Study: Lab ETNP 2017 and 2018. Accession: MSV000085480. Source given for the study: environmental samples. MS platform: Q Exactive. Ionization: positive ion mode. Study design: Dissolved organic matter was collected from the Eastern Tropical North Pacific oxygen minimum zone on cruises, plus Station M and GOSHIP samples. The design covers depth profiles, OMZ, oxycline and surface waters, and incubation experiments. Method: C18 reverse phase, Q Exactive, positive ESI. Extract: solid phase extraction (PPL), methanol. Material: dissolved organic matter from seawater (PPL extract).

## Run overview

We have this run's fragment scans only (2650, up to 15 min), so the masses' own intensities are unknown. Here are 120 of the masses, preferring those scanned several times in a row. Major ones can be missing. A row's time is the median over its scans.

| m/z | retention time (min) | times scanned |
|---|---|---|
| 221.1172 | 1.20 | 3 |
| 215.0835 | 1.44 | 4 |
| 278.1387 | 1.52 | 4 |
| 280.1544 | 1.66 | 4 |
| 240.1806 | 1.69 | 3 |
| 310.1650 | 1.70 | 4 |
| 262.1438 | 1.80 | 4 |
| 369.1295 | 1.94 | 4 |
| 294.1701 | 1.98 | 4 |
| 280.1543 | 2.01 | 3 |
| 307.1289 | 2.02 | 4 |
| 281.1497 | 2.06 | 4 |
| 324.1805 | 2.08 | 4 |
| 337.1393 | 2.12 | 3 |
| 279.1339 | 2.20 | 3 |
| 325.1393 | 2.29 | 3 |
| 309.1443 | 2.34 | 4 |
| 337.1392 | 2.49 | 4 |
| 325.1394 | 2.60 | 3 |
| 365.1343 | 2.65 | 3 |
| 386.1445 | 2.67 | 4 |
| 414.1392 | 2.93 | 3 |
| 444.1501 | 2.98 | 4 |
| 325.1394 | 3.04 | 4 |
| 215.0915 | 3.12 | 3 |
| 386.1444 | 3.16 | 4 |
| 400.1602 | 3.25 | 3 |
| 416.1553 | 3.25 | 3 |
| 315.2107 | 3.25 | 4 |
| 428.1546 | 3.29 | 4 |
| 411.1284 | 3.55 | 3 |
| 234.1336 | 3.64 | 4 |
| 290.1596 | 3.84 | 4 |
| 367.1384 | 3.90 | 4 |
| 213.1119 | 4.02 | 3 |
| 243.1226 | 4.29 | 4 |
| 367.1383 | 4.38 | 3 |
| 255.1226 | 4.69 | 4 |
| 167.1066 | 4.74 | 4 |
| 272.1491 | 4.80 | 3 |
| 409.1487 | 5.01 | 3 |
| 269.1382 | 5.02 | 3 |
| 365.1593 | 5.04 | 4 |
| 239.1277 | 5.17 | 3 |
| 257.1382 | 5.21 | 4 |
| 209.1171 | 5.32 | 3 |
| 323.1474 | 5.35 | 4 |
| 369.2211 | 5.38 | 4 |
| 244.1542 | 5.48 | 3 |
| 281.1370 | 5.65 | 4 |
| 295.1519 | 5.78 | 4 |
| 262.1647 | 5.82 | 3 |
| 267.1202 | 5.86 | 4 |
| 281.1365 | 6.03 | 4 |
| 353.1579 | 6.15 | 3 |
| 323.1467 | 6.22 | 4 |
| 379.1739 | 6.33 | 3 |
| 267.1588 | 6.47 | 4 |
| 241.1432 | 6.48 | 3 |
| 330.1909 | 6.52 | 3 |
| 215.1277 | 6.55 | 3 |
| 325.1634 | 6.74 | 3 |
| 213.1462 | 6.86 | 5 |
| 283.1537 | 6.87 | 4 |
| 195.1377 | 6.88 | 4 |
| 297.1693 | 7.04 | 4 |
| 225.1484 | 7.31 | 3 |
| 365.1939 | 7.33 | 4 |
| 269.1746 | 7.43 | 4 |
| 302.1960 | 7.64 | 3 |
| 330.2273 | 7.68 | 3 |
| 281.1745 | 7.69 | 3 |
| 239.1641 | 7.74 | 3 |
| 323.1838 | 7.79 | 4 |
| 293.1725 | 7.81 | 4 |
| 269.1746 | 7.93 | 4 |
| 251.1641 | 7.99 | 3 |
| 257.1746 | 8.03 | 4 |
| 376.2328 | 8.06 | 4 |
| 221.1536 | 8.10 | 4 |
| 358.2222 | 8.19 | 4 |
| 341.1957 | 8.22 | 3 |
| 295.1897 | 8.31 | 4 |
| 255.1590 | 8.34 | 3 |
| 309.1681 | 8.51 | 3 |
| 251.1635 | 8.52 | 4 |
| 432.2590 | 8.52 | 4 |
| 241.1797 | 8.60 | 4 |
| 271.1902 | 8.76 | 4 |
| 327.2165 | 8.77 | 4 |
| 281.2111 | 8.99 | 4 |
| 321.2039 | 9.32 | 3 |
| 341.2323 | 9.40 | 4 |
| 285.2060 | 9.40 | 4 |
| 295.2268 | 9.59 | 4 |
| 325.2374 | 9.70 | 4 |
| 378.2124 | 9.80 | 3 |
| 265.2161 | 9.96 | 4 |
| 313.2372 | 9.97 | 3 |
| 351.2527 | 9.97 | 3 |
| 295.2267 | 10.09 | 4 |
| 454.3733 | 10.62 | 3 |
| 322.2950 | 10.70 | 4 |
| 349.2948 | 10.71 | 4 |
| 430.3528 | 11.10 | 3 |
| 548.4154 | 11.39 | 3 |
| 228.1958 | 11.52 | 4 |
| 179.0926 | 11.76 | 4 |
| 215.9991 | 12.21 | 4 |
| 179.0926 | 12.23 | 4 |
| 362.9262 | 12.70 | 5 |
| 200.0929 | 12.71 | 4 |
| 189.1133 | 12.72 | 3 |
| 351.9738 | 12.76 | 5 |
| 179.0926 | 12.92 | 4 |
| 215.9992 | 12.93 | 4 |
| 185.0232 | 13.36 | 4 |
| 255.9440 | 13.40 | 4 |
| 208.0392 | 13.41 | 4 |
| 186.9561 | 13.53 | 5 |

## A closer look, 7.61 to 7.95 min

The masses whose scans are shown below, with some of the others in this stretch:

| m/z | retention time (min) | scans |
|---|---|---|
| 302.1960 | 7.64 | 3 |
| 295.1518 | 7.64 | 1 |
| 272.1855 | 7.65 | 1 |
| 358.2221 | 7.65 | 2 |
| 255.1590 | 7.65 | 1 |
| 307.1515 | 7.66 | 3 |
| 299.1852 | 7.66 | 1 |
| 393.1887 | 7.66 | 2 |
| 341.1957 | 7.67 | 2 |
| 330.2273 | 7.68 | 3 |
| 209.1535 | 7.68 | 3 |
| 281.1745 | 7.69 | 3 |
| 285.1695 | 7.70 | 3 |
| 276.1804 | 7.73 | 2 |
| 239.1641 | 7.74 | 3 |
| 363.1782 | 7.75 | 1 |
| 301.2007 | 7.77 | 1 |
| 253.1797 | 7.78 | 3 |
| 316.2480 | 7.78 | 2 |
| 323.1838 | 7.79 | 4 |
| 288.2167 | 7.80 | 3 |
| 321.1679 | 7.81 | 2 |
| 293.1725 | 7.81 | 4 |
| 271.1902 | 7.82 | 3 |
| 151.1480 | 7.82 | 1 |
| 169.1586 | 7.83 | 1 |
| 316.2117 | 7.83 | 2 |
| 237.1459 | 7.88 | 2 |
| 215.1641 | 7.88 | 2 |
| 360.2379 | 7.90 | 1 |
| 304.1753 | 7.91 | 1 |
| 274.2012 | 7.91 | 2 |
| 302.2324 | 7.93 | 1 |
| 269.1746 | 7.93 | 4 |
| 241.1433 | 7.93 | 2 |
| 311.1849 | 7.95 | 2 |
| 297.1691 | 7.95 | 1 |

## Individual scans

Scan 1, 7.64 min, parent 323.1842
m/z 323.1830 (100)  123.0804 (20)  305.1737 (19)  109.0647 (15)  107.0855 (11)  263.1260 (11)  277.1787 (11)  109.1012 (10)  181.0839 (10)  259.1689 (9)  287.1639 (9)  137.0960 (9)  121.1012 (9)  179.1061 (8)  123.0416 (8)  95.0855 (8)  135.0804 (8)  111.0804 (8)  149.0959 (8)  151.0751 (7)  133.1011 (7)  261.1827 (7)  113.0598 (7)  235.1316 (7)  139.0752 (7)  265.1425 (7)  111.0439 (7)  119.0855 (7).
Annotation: Mass differences fit H2O to 305.1737, 2 H2O to 287.1639, CH2O2 to 277.1787, CH2O2 + H2O to 259.1689. Candidate ion formulas, none certain: C18H27O5+, score 0.72. Top candidate: [M+H]+ of C18H26O5. If C18H27O5+: assigned ions: 305.1737 C18H25O4+, 287.1639 C18H23O3+, 265.1425 C15H21O4+, 259.1689 C17H23O2+, 179.1061 C11H15O2+, 151.0751 C9H11O2+, 149.0959 C10H13O+, 139.0752 C8H11O2+, 135.0804 C9H11O+, 119.0855 C9H11+, 113.0598 C6H9O2+, 111.0804 C7H11O+, 111.0439 C6H7O2+, 109.1012 C8H13+, 109.0647 C7H9O+, 107.0855 C8H11+, 95.0855 C7H11+. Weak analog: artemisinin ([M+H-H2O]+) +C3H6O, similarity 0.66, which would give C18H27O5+.

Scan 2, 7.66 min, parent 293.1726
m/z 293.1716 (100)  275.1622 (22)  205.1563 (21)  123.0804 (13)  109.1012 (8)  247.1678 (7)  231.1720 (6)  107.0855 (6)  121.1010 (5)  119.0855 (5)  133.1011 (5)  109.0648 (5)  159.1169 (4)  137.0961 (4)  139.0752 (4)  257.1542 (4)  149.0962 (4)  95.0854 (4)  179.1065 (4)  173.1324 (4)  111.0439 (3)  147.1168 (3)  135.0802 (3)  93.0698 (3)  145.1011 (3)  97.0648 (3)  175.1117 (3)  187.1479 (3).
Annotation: Likely formula C15H26O4 ([M+Na]+, ion C15H26NaO4+). This scan alone may not settle the call. Estimated probability 0.75.
Assigned peaks:
m/z 93.0698 C7H9+
m/z 95.0854 C7H11+ (C8H15NaO4 lost)
m/z 97.0648 C6H9O+ (C9H17NaO3 lost)
m/z 107.0855 C8H11+ (C7H15NaO4 lost)
m/z 109.0648 C7H9O+ (C8H17NaO3 lost)
m/z 109.1012 C8H13+ (C7H13NaO4 lost)
m/z 111.0439 C6H7O2+ (C9H19NaO2 lost)
m/z 119.0855 C9H11+
m/z 135.0802 C9H11O+
m/z 139.0752 C8H11O2+ (C7H15NaO2 lost)
m/z 145.1011 C11H13+
m/z 147.1168 C11H15+
m/z 149.0962 C10H13O+
m/z 159.1169 C12H15+
m/z 173.1324 C13H17+
m/z 175.1117 C12H15O+
m/z 179.1065 C11H15O2+
m/z 187.1479 C14H19+
m/z 205.1563 C12H22NaO+ (C3H4O3 lost)
m/z 231.1720 C14H24NaO+ (CH2O3 lost)
m/z 275.1622 C15H24NaO3+ (H2O lost)
m/z 293.1716 C15H26NaO4+ precursor

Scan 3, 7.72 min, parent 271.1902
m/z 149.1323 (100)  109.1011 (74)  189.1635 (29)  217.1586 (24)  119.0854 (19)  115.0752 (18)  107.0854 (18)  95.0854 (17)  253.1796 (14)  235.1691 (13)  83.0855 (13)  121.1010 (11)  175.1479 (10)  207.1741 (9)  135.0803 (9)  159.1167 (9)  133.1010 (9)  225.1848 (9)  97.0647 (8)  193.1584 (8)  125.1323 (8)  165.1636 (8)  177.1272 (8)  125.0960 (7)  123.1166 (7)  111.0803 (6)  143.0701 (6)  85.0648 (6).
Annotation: Elutes with scan 2, and the two masses fit one molecule, C15H26O4, as [M+Na]+ there and [M+H]+ here. The ion is then C15H27O4+.
Assigned peaks:
m/z 83.0855 C6H11+ (C9H16O4 lost)
m/z 85.0648 C5H9O+ (C10H18O3 lost)
m/z 95.0854 C7H11+ (C8H16O4 lost)
m/z 97.0647 C6H9O+ (C9H18O3 lost)
m/z 107.0854 C8H11+ (C7H16O4 lost)
m/z 109.1011 C8H13+ (C7H14O4 lost)
m/z 111.0803 C7H11O+ (C8H16O3 lost)
m/z 115.0752 C6H11O2+ (C9H16O2 lost)
m/z 119.0854 C9H11+
m/z 125.0960 C8H13O+ (C7H14O3 lost)
m/z 125.1323 C9H17+ (C6H10O4 lost)
m/z 135.0803 C9H11O+
m/z 143.0701 C7H11O3+ (C8H16O lost)
m/z 149.1323 C11H17+ (C4H10O4 lost)
m/z 159.1167 C12H15+
m/z 165.1636 C12H21+ (C3H6O4 lost)
m/z 175.1479 C13H19+
m/z 177.1272 C12H17O+
m/z 189.1635 C14H21+
m/z 193.1584 C13H21O+ (C2H6O3 lost)
m/z 207.1741 C14H23O+ (CH2O2 + H2O lost)
m/z 217.1586 C15H21O+ (3 H2O lost)
m/z 225.1848 C14H25O2+ (CH2O2 lost)
m/z 235.1691 C15H23O2+ (2 H2O lost)
m/z 253.1796 C15H25O3+ (H2O lost)

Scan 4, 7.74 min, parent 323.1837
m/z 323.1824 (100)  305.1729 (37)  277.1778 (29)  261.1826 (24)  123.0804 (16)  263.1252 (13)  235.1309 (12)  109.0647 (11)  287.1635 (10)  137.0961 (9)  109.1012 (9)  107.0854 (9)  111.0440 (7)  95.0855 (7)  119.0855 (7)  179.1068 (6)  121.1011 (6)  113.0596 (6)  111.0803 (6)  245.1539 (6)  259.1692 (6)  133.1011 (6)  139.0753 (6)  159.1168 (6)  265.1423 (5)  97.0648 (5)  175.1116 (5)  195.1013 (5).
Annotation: Mass differences fit H2O to 305.1729, 2 H2O to 287.1635, CH2O2 to 277.1778. Small ions: 159.1168 C12H15+, 139.0753 C8H11O2+, 119.0855 C9H11+, 113.0596 C6H9O2+, 111.0803 C7H11O+, 111.0440 C6H7O2+, 109.1012 C8H13+, 109.0647 C7H9O+, 107.0854 C8H11+, 97.0648 C6H9O+, 95.0855 C7H11+. Candidate ion formulas, none certain: C16H28NaO5+, score 0.18.

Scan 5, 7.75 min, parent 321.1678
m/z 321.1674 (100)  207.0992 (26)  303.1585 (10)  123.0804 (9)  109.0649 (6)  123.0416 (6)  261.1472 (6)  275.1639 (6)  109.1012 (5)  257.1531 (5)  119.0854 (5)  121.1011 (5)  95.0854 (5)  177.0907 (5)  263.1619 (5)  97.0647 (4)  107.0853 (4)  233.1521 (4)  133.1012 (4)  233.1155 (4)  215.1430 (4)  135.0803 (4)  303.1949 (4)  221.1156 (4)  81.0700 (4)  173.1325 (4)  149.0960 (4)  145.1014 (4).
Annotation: Best ion formula, uncertain: C16H26NaO5+. Another ion of the same compound would help confirm this. Estimated probability 0.69.
Assigned peaks:
m/z 81.0700 C6H9+
m/z 95.0854 C7H11+
m/z 97.0647 C6H9O+
m/z 107.0853 C8H11+
m/z 109.0649 C7H9O+
m/z 109.1012 C8H13+
m/z 119.0854 C9H11+
m/z 123.0416 C5H8NaO2+ (C11H18O3 lost)
m/z 135.0803 C9H11O+ (C7H15NaO4 lost)
m/z 145.1014 C11H13+
m/z 149.0960 C10H13O+ (C6H13NaO4 lost)
m/z 173.1325 C13H17+
m/z 177.0907 C11H13O2+
m/z 207.0992 C10H16NaO3+ (C6H10O2 lost)
m/z 215.1430 C15H19O+
m/z 221.1156 C11H18NaO3+ (C5H8O2 lost)
m/z 233.1155 C12H18NaO3+ (C4H8O2 lost)
m/z 233.1521 C13H22NaO2+ (C3H4O3 lost)
m/z 263.1619 C14H24NaO3+ (C2H2O2 lost)
m/z 321.1674 C16H26NaO5+ precursor

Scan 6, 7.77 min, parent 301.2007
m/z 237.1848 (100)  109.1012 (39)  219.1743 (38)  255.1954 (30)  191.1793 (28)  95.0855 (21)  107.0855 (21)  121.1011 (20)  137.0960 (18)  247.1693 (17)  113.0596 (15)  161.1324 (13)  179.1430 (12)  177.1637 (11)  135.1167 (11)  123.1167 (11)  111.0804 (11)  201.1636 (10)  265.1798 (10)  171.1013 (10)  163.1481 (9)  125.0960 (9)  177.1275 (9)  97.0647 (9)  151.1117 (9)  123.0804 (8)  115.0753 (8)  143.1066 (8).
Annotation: Likely formula C16H28O5 ([M+H]+, ion C16H29O5+). Estimated probability 0.93.
Assigned peaks:
m/z 95.0855 C7H11+
m/z 97.0647 C6H9O+
m/z 107.0855 C8H11+ (C8H18O5 lost)
m/z 109.1012 C8H13+ (C8H16O5 lost)
m/z 111.0804 C7H11O+ (C9H18O4 lost)
m/z 113.0596 C6H9O2+ (C10H20O3 lost)
m/z 115.0753 C6H11O2+ (C10H18O3 lost)
m/z 125.0960 C8H13O+ (C8H16O4 lost)
m/z 135.1167 C10H15+ (C6H14O5 lost)
m/z 143.1066 C8H15O2+ (C8H14O3 lost)
m/z 151.1117 C10H15O+ (C6H14O4 lost)
m/z 161.1324 C12H17+
m/z 163.1481 C12H19+ (C4H10O5 lost)
m/z 171.1013 C9H15O3+ (C7H14O2 lost)
m/z 177.1637 C13H21+ (C3H8O5 lost)
m/z 179.1430 C12H19O+ (C4H10O4 lost)
m/z 191.1793 C14H23+ (C2H6O5 lost)
m/z 201.1636 C15H21+
m/z 219.1743 C15H23O+
m/z 237.1848 C15H25O2+ (CH2O2 + H2O lost)
m/z 247.1693 C16H23O2+ (3 H2O lost)
m/z 255.1954 C15H27O3+ (CH2O2 lost)
m/z 265.1798 C16H25O3+ (2 H2O lost)

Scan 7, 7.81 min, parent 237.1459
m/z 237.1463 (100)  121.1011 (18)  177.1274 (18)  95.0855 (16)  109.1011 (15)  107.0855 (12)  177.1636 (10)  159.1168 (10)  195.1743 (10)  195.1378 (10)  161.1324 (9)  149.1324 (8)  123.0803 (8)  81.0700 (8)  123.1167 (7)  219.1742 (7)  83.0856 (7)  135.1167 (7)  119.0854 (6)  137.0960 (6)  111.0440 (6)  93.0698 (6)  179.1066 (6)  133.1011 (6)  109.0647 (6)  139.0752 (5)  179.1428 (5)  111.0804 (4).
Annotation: Likely formula C12H22O3 ([M+Na]+, ion C12H22NaO3+). Another ion of the same compound would help confirm this. Estimated probability 0.83.
Assigned peaks:
m/z 81.0700 C6H9+ (C6H13NaO3 lost)
m/z 83.0856 C6H11+ (C6H11NaO3 lost)
m/z 93.0698 C7H9+
m/z 95.0855 C7H11+ (C5H11NaO3 lost)
m/z 107.0855 C8H11+
m/z 109.0647 C7H9O+
m/z 109.1011 C8H13+ (C4H9NaO3 lost)
m/z 111.0440 C6H7O2+
m/z 111.0804 C7H11O+ (C5H11NaO2 lost)
m/z 119.0854 C9H11+
m/z 135.1167 C10H15+
m/z 139.0752 C8H11O2+
m/z 149.1324 C11H17+
m/z 159.1168 C12H15+
m/z 161.1324 C12H17+
m/z 177.1274 C12H17O+
m/z 179.1428 C12H19O+
m/z 195.1378 C12H19O2+
m/z 237.1463 C12H22NaO3+ precursor

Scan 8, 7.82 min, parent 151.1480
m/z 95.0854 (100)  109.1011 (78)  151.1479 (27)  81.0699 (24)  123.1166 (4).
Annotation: Composition C11H19+; not identified further. Estimated probability 1.00.
Assigned peaks:
m/z 81.0699 C6H9+ (C5H10 lost)
m/z 95.0854 C7H11+ (C4H8 lost)
m/z 109.1011 C8H13+ (C3H6 lost)
m/z 151.1479 C11H19+ precursor

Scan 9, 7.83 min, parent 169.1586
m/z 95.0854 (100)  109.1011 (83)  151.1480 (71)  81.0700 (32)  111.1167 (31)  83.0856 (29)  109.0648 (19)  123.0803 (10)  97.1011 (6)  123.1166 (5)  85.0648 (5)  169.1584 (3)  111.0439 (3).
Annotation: Likely formula C11H20O ([M+H]+, ion C11H21O+). Estimated probability 0.84.
Assigned peaks:
m/z 81.0700 C6H9+ (C5H12O lost)
m/z 83.0856 C6H11+ (C5H10O lost)
m/z 85.0648 C5H9O+ (C6H12 lost)
m/z 95.0854 C7H11+ (C4H10O lost)
m/z 97.1011 C7H13+ (C4H8O lost)
m/z 109.1011 C8H13+ (C3H8O lost)
m/z 111.1167 C8H15+ (C3H6O lost)
m/z 151.1480 C11H19+ (H2O lost)
m/z 169.1584 C11H21O+ precursor

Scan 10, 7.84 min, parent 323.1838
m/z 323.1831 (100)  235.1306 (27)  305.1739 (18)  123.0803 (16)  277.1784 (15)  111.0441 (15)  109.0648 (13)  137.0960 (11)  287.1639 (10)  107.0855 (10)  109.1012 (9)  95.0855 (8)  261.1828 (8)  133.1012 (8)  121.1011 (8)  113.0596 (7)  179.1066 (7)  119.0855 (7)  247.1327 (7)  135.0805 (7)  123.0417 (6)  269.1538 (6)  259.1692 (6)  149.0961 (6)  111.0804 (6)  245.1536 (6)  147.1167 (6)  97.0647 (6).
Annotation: Appears at about the same time as scan 6, and the two masses fit one molecule, C16H28O5, as [M+H]+ there and [M+Na]+ here. Going by this scan only: Mass differences fit H2O to 305.1739, 2 H2O to 287.1639, CH2O2 to 277.1784. Small ions: 149.0961 C10H13O+, 147.1167 C11H15+, 135.0805 C9H11O+, 119.0855 C9H11+, 113.0596 C6H9O2+, 111.0804 C7H11O+, 111.0441 C6H7O2+, 109.1012 C8H13+, 109.0648 C7H9O+, 107.0855 C8H11+, 97.0647 C6H9O+, 95.0855 C7H11+.

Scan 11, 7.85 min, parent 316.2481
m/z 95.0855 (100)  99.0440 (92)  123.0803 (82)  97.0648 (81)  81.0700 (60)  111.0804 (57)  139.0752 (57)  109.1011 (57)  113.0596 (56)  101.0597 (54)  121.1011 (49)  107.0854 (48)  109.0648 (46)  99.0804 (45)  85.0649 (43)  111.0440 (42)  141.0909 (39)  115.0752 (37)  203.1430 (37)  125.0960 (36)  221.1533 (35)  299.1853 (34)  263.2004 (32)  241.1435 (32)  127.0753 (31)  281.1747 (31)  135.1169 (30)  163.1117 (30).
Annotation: Composition C17H34NO4+; not identified further. Estimated probability 0.97.
Assigned peaks:
m/z 81.0700 C6H9+
m/z 85.0649 C5H9O+
m/z 95.0855 C7H11+
m/z 97.0648 C6H9O+
m/z 99.0440 C5H7O2+
m/z 99.0804 C6H11O+
m/z 101.0597 C5H9O2+
m/z 107.0854 C8H11+
m/z 109.0648 C7H9O+
m/z 109.1011 C8H13+
m/z 111.0440 C6H7O2+
m/z 111.0804 C7H11O+
m/z 113.0596 C6H9O2+
m/z 115.0752 C6H11O2+
m/z 125.0960 C8H13O+ (C9H21NO3 lost)
m/z 127.0753 C7H11O2+ (C10H23NO2 lost)
m/z 135.1169 C10H15+
m/z 139.0752 C8H11O2+
m/z 141.0909 C8H13O2+ (C9H21NO2 lost)
m/z 163.1117 C11H15O+
m/z 203.1430 C14H19O+
m/z 221.1533 C14H21O2+
m/z 263.2004 C17H27O2+ (2 H2O + NH3 lost)

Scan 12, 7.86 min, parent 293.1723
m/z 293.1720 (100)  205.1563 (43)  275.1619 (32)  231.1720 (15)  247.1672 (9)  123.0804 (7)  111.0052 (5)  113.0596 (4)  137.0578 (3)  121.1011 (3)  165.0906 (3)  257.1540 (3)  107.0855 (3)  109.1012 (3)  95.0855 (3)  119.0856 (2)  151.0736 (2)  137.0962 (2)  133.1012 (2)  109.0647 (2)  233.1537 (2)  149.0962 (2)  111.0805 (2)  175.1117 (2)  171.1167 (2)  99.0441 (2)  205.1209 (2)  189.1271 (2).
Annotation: Likely formula C15H26O4 ([M+Na]+, ion C15H26NaO4+). Estimated probability 0.80.
Assigned peaks:
m/z 95.0855 C7H11+ (C8H15NaO4 lost)
m/z 99.0441 C5H7O2+ (C10H19NaO2 lost)
m/z 107.0855 C8H11+ (C7H15NaO4 lost)
m/z 109.0647 C7H9O+ (C8H17NaO3 lost)
m/z 109.1012 C8H13+ (C7H13NaO4 lost)
m/z 111.0052 C3H4NaO3+ (C12H22O lost)
m/z 111.0805 C7H11O+ (C8H15NaO3 lost)
m/z 113.0596 C6H9O2+ (C9H17NaO2 lost)
m/z 119.0856 C9H11+
m/z 137.0578 C6H10NaO2+ (C9H16O2 lost)
m/z 149.0962 C10H13O+
m/z 151.0736 C7H12NaO2+ (C8H14O2 lost)
m/z 165.0906 C10H13O2+
m/z 171.1167 C13H15+
m/z 175.1117 C12H15O+
m/z 205.1563 C12H22NaO+ (C3H4O3 lost)
m/z 231.1720 C14H24NaO+ (CH2O3 lost)
m/z 233.1537 C15H21O2+
m/z 247.1672 C14H24NaO2+ (CH2O2 lost)
m/z 275.1619 C15H24NaO3+ (H2O lost)
m/z 293.1720 C15H26NaO4+ precursor

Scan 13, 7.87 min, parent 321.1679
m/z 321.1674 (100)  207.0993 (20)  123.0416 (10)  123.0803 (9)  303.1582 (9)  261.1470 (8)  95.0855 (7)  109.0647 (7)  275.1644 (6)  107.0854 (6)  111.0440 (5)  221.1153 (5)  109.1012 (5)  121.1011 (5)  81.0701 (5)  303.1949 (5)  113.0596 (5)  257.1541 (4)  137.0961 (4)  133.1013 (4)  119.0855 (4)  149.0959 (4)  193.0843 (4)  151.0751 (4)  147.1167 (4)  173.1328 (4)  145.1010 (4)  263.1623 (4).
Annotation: Best ion formula, uncertain: C16H26NaO5+. Another ion of the same compound would help confirm this. Estimated probability 0.68.
Assigned peaks:
m/z 81.0701 C6H9+
m/z 95.0855 C7H11+
m/z 107.0854 C8H11+
m/z 109.0647 C7H9O+
m/z 109.1012 C8H13+
m/z 111.0440 C6H7O2+
m/z 113.0596 C6H9O2+
m/z 119.0855 C9H11+
m/z 123.0416 C5H8NaO2+ (C11H18O3 lost)
m/z 145.1010 C11H13+
m/z 147.1167 C11H15+ (C5H11NaO5 lost)
m/z 149.0959 C10H13O+ (C6H13NaO4 lost)
m/z 151.0751 C9H11O2+ (C7H15NaO3 lost)
m/z 173.1328 C13H17+
m/z 193.0843 C9H14NaO3+ (C7H12O2 lost)
m/z 207.0993 C10H16NaO3+ (C6H10O2 lost)
m/z 221.1153 C11H18NaO3+ (C5H8O2 lost)
m/z 261.1470 C14H22NaO3+ (C2H4O2 lost)
m/z 263.1623 C14H24NaO3+ (C2H2O2 lost)
m/z 321.1674 C16H26NaO5+ precursor

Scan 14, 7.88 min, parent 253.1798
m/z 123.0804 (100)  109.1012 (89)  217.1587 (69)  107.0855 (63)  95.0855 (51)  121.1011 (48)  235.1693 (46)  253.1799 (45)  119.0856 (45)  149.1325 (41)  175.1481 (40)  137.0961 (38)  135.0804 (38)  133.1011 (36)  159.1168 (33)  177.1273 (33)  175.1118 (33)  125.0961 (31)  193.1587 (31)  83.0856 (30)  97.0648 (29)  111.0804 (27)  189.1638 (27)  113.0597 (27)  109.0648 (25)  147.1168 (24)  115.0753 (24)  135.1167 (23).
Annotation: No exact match. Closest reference: 5-hydroxyculmorin, CC1(C)C(O)CCC2(C)C3C(O)CC2(C)C(O)C31 ([M+H-H2O]+ 237.1849), shifted by +15.9949 (+O). (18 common, 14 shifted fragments) Ion formula C15H25O3+. The formula is firmer than the structure.
Assigned peaks:
m/z 83.0856 C6H11+ (C9H14O3 lost)
m/z 95.0855 C7H11+ (C8H14O3 lost)
m/z 97.0648 C6H9O+ (C9H16O2 lost)
m/z 107.0855 C8H11+ (C7H14O3 lost)
m/z 109.0648 C7H9O+ (C8H16O2 lost)
m/z 109.1012 C8H13+ (C7H12O3 lost)
m/z 111.0804 C7H11O+ (C8H14O2 lost)
m/z 113.0597 C6H9O2+ (C9H16O lost)
m/z 119.0856 C9H11+ (C6H14O3 lost)
m/z 125.0961 C8H13O+ (C7H12O2 lost)
m/z 135.0804 C9H11O+ (C6H14O2 lost)
m/z 135.1167 C10H15+ (C5H10O3 lost)
m/z 147.1168 C11H15+ (C4H10O3 lost)
m/z 149.1325 C11H17+ (C4H8O3 lost)
m/z 159.1168 C12H15+
m/z 175.1118 C12H15O+
m/z 175.1481 C13H19+ (C2H6O3 lost)
m/z 177.1273 C12H17O+ (C3H8O2 lost)
m/z 193.1587 C13H21O+ (C2H4O2 lost)
m/z 217.1587 C15H21O+ (2 H2O lost)
m/z 235.1693 C15H23O2+ (H2O lost)
m/z 253.1799 C15H25O3+ precursor

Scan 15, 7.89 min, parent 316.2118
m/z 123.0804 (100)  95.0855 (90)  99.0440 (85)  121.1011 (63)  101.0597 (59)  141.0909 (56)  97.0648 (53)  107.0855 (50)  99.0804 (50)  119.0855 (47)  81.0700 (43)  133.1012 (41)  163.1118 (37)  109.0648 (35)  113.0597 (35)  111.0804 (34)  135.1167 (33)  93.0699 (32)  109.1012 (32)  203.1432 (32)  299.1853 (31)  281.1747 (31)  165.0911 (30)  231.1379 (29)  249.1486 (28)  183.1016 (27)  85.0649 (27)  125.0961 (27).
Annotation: Composition C16H30NO5+; not identified further. Estimated probability 1.00.
Assigned peaks:
m/z 81.0700 C6H9+
m/z 85.0649 C5H9O+
m/z 93.0699 C7H9+
m/z 95.0855 C7H11+
m/z 97.0648 C6H9O+
m/z 99.0440 C5H7O2+
m/z 99.0804 C6H11O+
m/z 101.0597 C5H9O2+
m/z 107.0855 C8H11+
m/z 109.0648 C7H9O+
m/z 109.1012 C8H13+
m/z 111.0804 C7H11O+
m/z 113.0597 C6H9O2+
m/z 119.0855 C9H11+
m/z 125.0961 C8H13O+ (C8H17NO4 lost)
m/z 135.1167 C10H15+ (C6H15NO5 lost)
m/z 141.0909 C8H13O2+ (C8H17NO3 lost)
m/z 163.1118 C11H15O+
m/z 165.0911 C10H13O2+
m/z 183.1016 C10H15O3+ (C6H15NO2 lost)
m/z 203.1432 C14H19O+
m/z 231.1379 C15H19O2+
m/z 249.1486 C15H21O3+
m/z 281.1747 C16H25O4+ (H2O + NH3 lost)
m/z 299.1853 C16H27O5+ (NH3 lost)

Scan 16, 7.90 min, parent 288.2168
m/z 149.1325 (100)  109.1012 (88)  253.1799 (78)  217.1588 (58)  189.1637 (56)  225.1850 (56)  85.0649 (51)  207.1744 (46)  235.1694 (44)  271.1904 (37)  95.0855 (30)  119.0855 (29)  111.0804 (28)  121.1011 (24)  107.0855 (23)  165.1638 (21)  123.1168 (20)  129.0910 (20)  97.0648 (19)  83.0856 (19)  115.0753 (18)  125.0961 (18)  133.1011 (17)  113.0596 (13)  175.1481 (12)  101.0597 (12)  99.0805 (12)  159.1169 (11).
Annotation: This mass peaks at the same time as that of scan 2, and the two masses fit one molecule, C15H26O4, as [M+Na]+ there and [M+NH4]+ here. That would make the ion C15H30NO4+.
Assigned peaks:
m/z 83.0856 C6H11+
m/z 85.0649 C5H9O+
m/z 95.0855 C7H11+ (C8H19NO4 lost)
m/z 97.0648 C6H9O+ (C9H21NO3 lost)
m/z 99.0805 C6H11O+ (C9H19NO3 lost)
m/z 101.0597 C5H9O2+ (C10H21NO2 lost)
m/z 107.0855 C8H11+
m/z 109.1012 C8H13+ (C7H17NO4 lost)
m/z 111.0804 C7H11O+ (C8H19NO3 lost)
m/z 113.0596 C6H9O2+ (C9H21NO2 lost)
m/z 115.0753 C6H11O2+ (C9H19NO2 lost)
m/z 119.0855 C9H11+
m/z 125.0961 C8H13O+ (C7H17NO3 lost)
m/z 129.0910 C7H13O2+ (C8H17NO2 lost)
m/z 149.1325 C11H17+
m/z 159.1169 C12H15+
m/z 165.1638 C12H21+ (C3H9NO4 lost)
m/z 175.1481 C13H19+
m/z 189.1637 C14H21+
m/z 207.1744 C14H23O+
m/z 217.1588 C15H21O+
m/z 225.1850 C14H25O2+ (CH5NO2 lost)
m/z 235.1694 C15H23O2+ (2 H2O + NH3 lost)
m/z 253.1799 C15H25O3+ (H2O + NH3 lost)
m/z 271.1904 C15H27O4+ (NH3 lost)

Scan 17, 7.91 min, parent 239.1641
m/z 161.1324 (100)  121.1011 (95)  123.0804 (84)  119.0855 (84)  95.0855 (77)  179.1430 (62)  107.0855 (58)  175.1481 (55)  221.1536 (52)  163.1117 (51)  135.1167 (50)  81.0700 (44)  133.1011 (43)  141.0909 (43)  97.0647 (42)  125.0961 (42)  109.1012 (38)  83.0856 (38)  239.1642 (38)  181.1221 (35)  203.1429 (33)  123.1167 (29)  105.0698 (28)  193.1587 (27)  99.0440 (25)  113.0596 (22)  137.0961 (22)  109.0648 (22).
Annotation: Level 3: related to the [M+H]+ ion of Walleminone, C=C1CC(O)C(O)C(C)C(=O)CC2C1CC2(C)C, with -CH2 (-14.0157 Da). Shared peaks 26, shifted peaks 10. Likely C14H22O3, observed as [M+H]+. Most simply one CH2 fewer (demethylated form or lower homolog), position undetermined. Treat the relationship as a lead only.
Assigned peaks:
m/z 81.0700 C6H9+ (C8H14O3 lost)
m/z 83.0856 C6H11+ (C8H12O3 lost)
m/z 95.0855 C7H11+ (C7H12O3 lost)
m/z 97.0647 C6H9O+ (C8H14O2 lost)
m/z 99.0440 C5H7O2+ (C9H16O lost)
m/z 105.0698 C8H9+ (C6H14O3 lost)
m/z 107.0855 C8H11+ (C6H12O3 lost)
m/z 109.0648 C7H9O+ (C7H14O2 lost)
m/z 109.1012 C8H13+ (C6H10O3 lost)
m/z 119.0855 C9H11+ (C5H12O3 lost)
m/z 125.0961 C8H13O+ (C6H10O2 lost)
m/z 135.1167 C10H15+ (C4H8O3 lost)
m/z 141.0909 C8H13O2+ (C6H10O lost)
m/z 161.1324 C12H17+ (C2H6O3 lost)
m/z 163.1117 C11H15O+ (C3H8O2 lost)
m/z 175.1481 C13H19+ (CH2O2 + H2O lost)
m/z 179.1430 C12H19O+ (C2H4O2 lost)
m/z 181.1221 C11H17O2+ (C3H6O lost)
m/z 203.1429 C14H19O+ (2 H2O lost)
m/z 221.1536 C14H21O2+ (H2O lost)
m/z 239.1642 C14H23O3+ precursor

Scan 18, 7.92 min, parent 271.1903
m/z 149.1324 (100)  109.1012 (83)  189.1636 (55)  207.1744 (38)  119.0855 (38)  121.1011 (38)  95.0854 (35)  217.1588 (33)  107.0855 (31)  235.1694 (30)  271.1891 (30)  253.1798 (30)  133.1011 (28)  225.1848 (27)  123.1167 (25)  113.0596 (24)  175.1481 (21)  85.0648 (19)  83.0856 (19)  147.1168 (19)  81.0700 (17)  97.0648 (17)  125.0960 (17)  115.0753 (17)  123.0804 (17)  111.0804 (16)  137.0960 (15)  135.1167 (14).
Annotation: This mass peaks at the same time as that of scan 2, and together they fit one molecule, C15H26O4, as [M+Na]+ there and [M+H]+ here. So this ion is probably C15H27O4+.
Assigned peaks:
m/z 81.0700 C6H9+ (C9H18O4 lost)
m/z 83.0856 C6H11+ (C9H16O4 lost)
m/z 85.0648 C5H9O+ (C10H18O3 lost)
m/z 95.0854 C7H11+ (C8H16O4 lost)
m/z 97.0648 C6H9O+ (C9H18O3 lost)
m/z 107.0855 C8H11+ (C7H16O4 lost)
m/z 109.1012 C8H13+ (C7H14O4 lost)
m/z 111.0804 C7H11O+ (C8H16O3 lost)
m/z 113.0596 C6H9O2+ (C9H18O2 lost)
m/z 115.0753 C6H11O2+ (C9H16O2 lost)
m/z 119.0855 C9H11+
m/z 125.0960 C8H13O+ (C7H14O3 lost)
m/z 135.1167 C10H15+ (C5H12O4 lost)
m/z 147.1168 C11H15+
m/z 149.1324 C11H17+ (C4H10O4 lost)
m/z 175.1481 C13H19+
m/z 189.1636 C14H21+
m/z 207.1744 C14H23O+ (CH2O2 + H2O lost)
m/z 217.1588 C15H21O+ (3 H2O lost)
m/z 225.1848 C14H25O2+ (CH2O2 lost)
m/z 235.1694 C15H23O2+ (2 H2O lost)
m/z 253.1798 C15H25O3+ (H2O lost)
m/z 271.1891 C15H27O4+ precursor

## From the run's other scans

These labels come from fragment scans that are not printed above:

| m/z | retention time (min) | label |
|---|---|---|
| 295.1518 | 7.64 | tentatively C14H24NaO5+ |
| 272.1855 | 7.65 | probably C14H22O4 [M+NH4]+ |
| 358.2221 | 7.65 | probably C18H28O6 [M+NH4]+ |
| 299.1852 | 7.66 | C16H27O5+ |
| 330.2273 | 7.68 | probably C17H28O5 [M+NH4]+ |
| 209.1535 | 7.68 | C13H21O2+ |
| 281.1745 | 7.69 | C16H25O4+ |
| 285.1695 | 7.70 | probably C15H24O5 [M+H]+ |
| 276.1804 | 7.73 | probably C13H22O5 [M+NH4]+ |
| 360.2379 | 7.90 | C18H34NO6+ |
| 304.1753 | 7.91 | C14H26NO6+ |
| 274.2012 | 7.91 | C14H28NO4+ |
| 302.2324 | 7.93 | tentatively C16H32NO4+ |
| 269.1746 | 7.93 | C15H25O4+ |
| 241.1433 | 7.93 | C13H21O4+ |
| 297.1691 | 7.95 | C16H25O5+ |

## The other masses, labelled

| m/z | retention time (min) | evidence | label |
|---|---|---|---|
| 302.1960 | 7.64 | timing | probably [M+NH4]+ of the molecule that gives 285.1695 (C15H24O5) |
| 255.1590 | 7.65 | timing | probably [M+H]+ of the molecule that gives 272.1855 (C14H22O4) |
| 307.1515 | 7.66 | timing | probably [M+Na]+ of the molecule that gives 285.1695 (C15H24O5) |
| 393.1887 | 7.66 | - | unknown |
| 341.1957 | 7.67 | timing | probably [M+H]+ of the molecule that gives 358.2221 (C18H28O6) |
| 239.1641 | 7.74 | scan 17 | probably C14H22O3 [M+H]+ |
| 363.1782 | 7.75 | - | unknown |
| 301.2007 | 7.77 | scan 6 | probably C16H28O5 [M+H]+ |
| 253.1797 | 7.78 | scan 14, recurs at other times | C15H25O3+ (perhaps background, or a peak's tail) |
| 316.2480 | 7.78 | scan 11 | C17H34NO4+ |
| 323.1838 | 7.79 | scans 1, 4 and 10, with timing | probably [M+Na]+ of the molecule that gives 301.2007 (C16H28O5) |
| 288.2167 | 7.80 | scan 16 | probably C15H26O4 [M+NH4]+ |
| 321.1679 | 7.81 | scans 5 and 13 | tentatively C16H26NaO5+ |
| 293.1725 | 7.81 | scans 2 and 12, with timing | probably [M+Na]+ of the molecule that gives 288.2167 (C15H26O4) |
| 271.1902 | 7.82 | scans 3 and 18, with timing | probably [M+H]+ of the molecule that gives 288.2167 (C15H26O4) |
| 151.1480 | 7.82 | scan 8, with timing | probably [M+H-H2O]+ of the molecule that gives 169.1586 (C11H20O) |
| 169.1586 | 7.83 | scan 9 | probably C11H20O [M+H]+ |
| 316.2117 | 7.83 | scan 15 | C16H30NO5+ |
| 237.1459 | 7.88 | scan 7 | probably C12H22O3 [M+Na]+ |
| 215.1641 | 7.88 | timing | probably [M+H]+ of the molecule that gives 237.1459 (C12H22O3) |
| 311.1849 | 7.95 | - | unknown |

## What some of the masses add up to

- At 7.65 min, 2 masses probably come from one molecule, C14H22O4: 272.1855 [M+NH4]+ and 255.1590 [M+H]+.
- At 7.65 min, 2 masses probably come from one molecule, C18H28O6: 358.2221 [M+NH4]+ and 341.1957 [M+H]+.
- At 7.70 min, 3 masses probably come from one molecule, C15H24O5: 285.1695 [M+H]+, 307.1515 [M+Na]+ and 302.1960 [M+NH4]+.
- At 7.77 min, 2 masses probably come from one molecule, C16H28O5: 301.2007 [M+H]+ and 323.1838 [M+Na]+.
- At 7.80 min, 3 masses probably come from one molecule, C15H26O4: 288.2167 [M+NH4]+, 271.1902 [M+H]+ and 293.1725 [M+Na]+.
- At 7.83 min, 2 masses probably come from one molecule, C11H20O: 169.1586 [M+H]+ and 151.1480 [M+H-H2O]+.
- At 7.88 min, 2 masses probably come from one molecule, C12H22O3: 237.1459 [M+Na]+ and 215.1641 [M+H]+.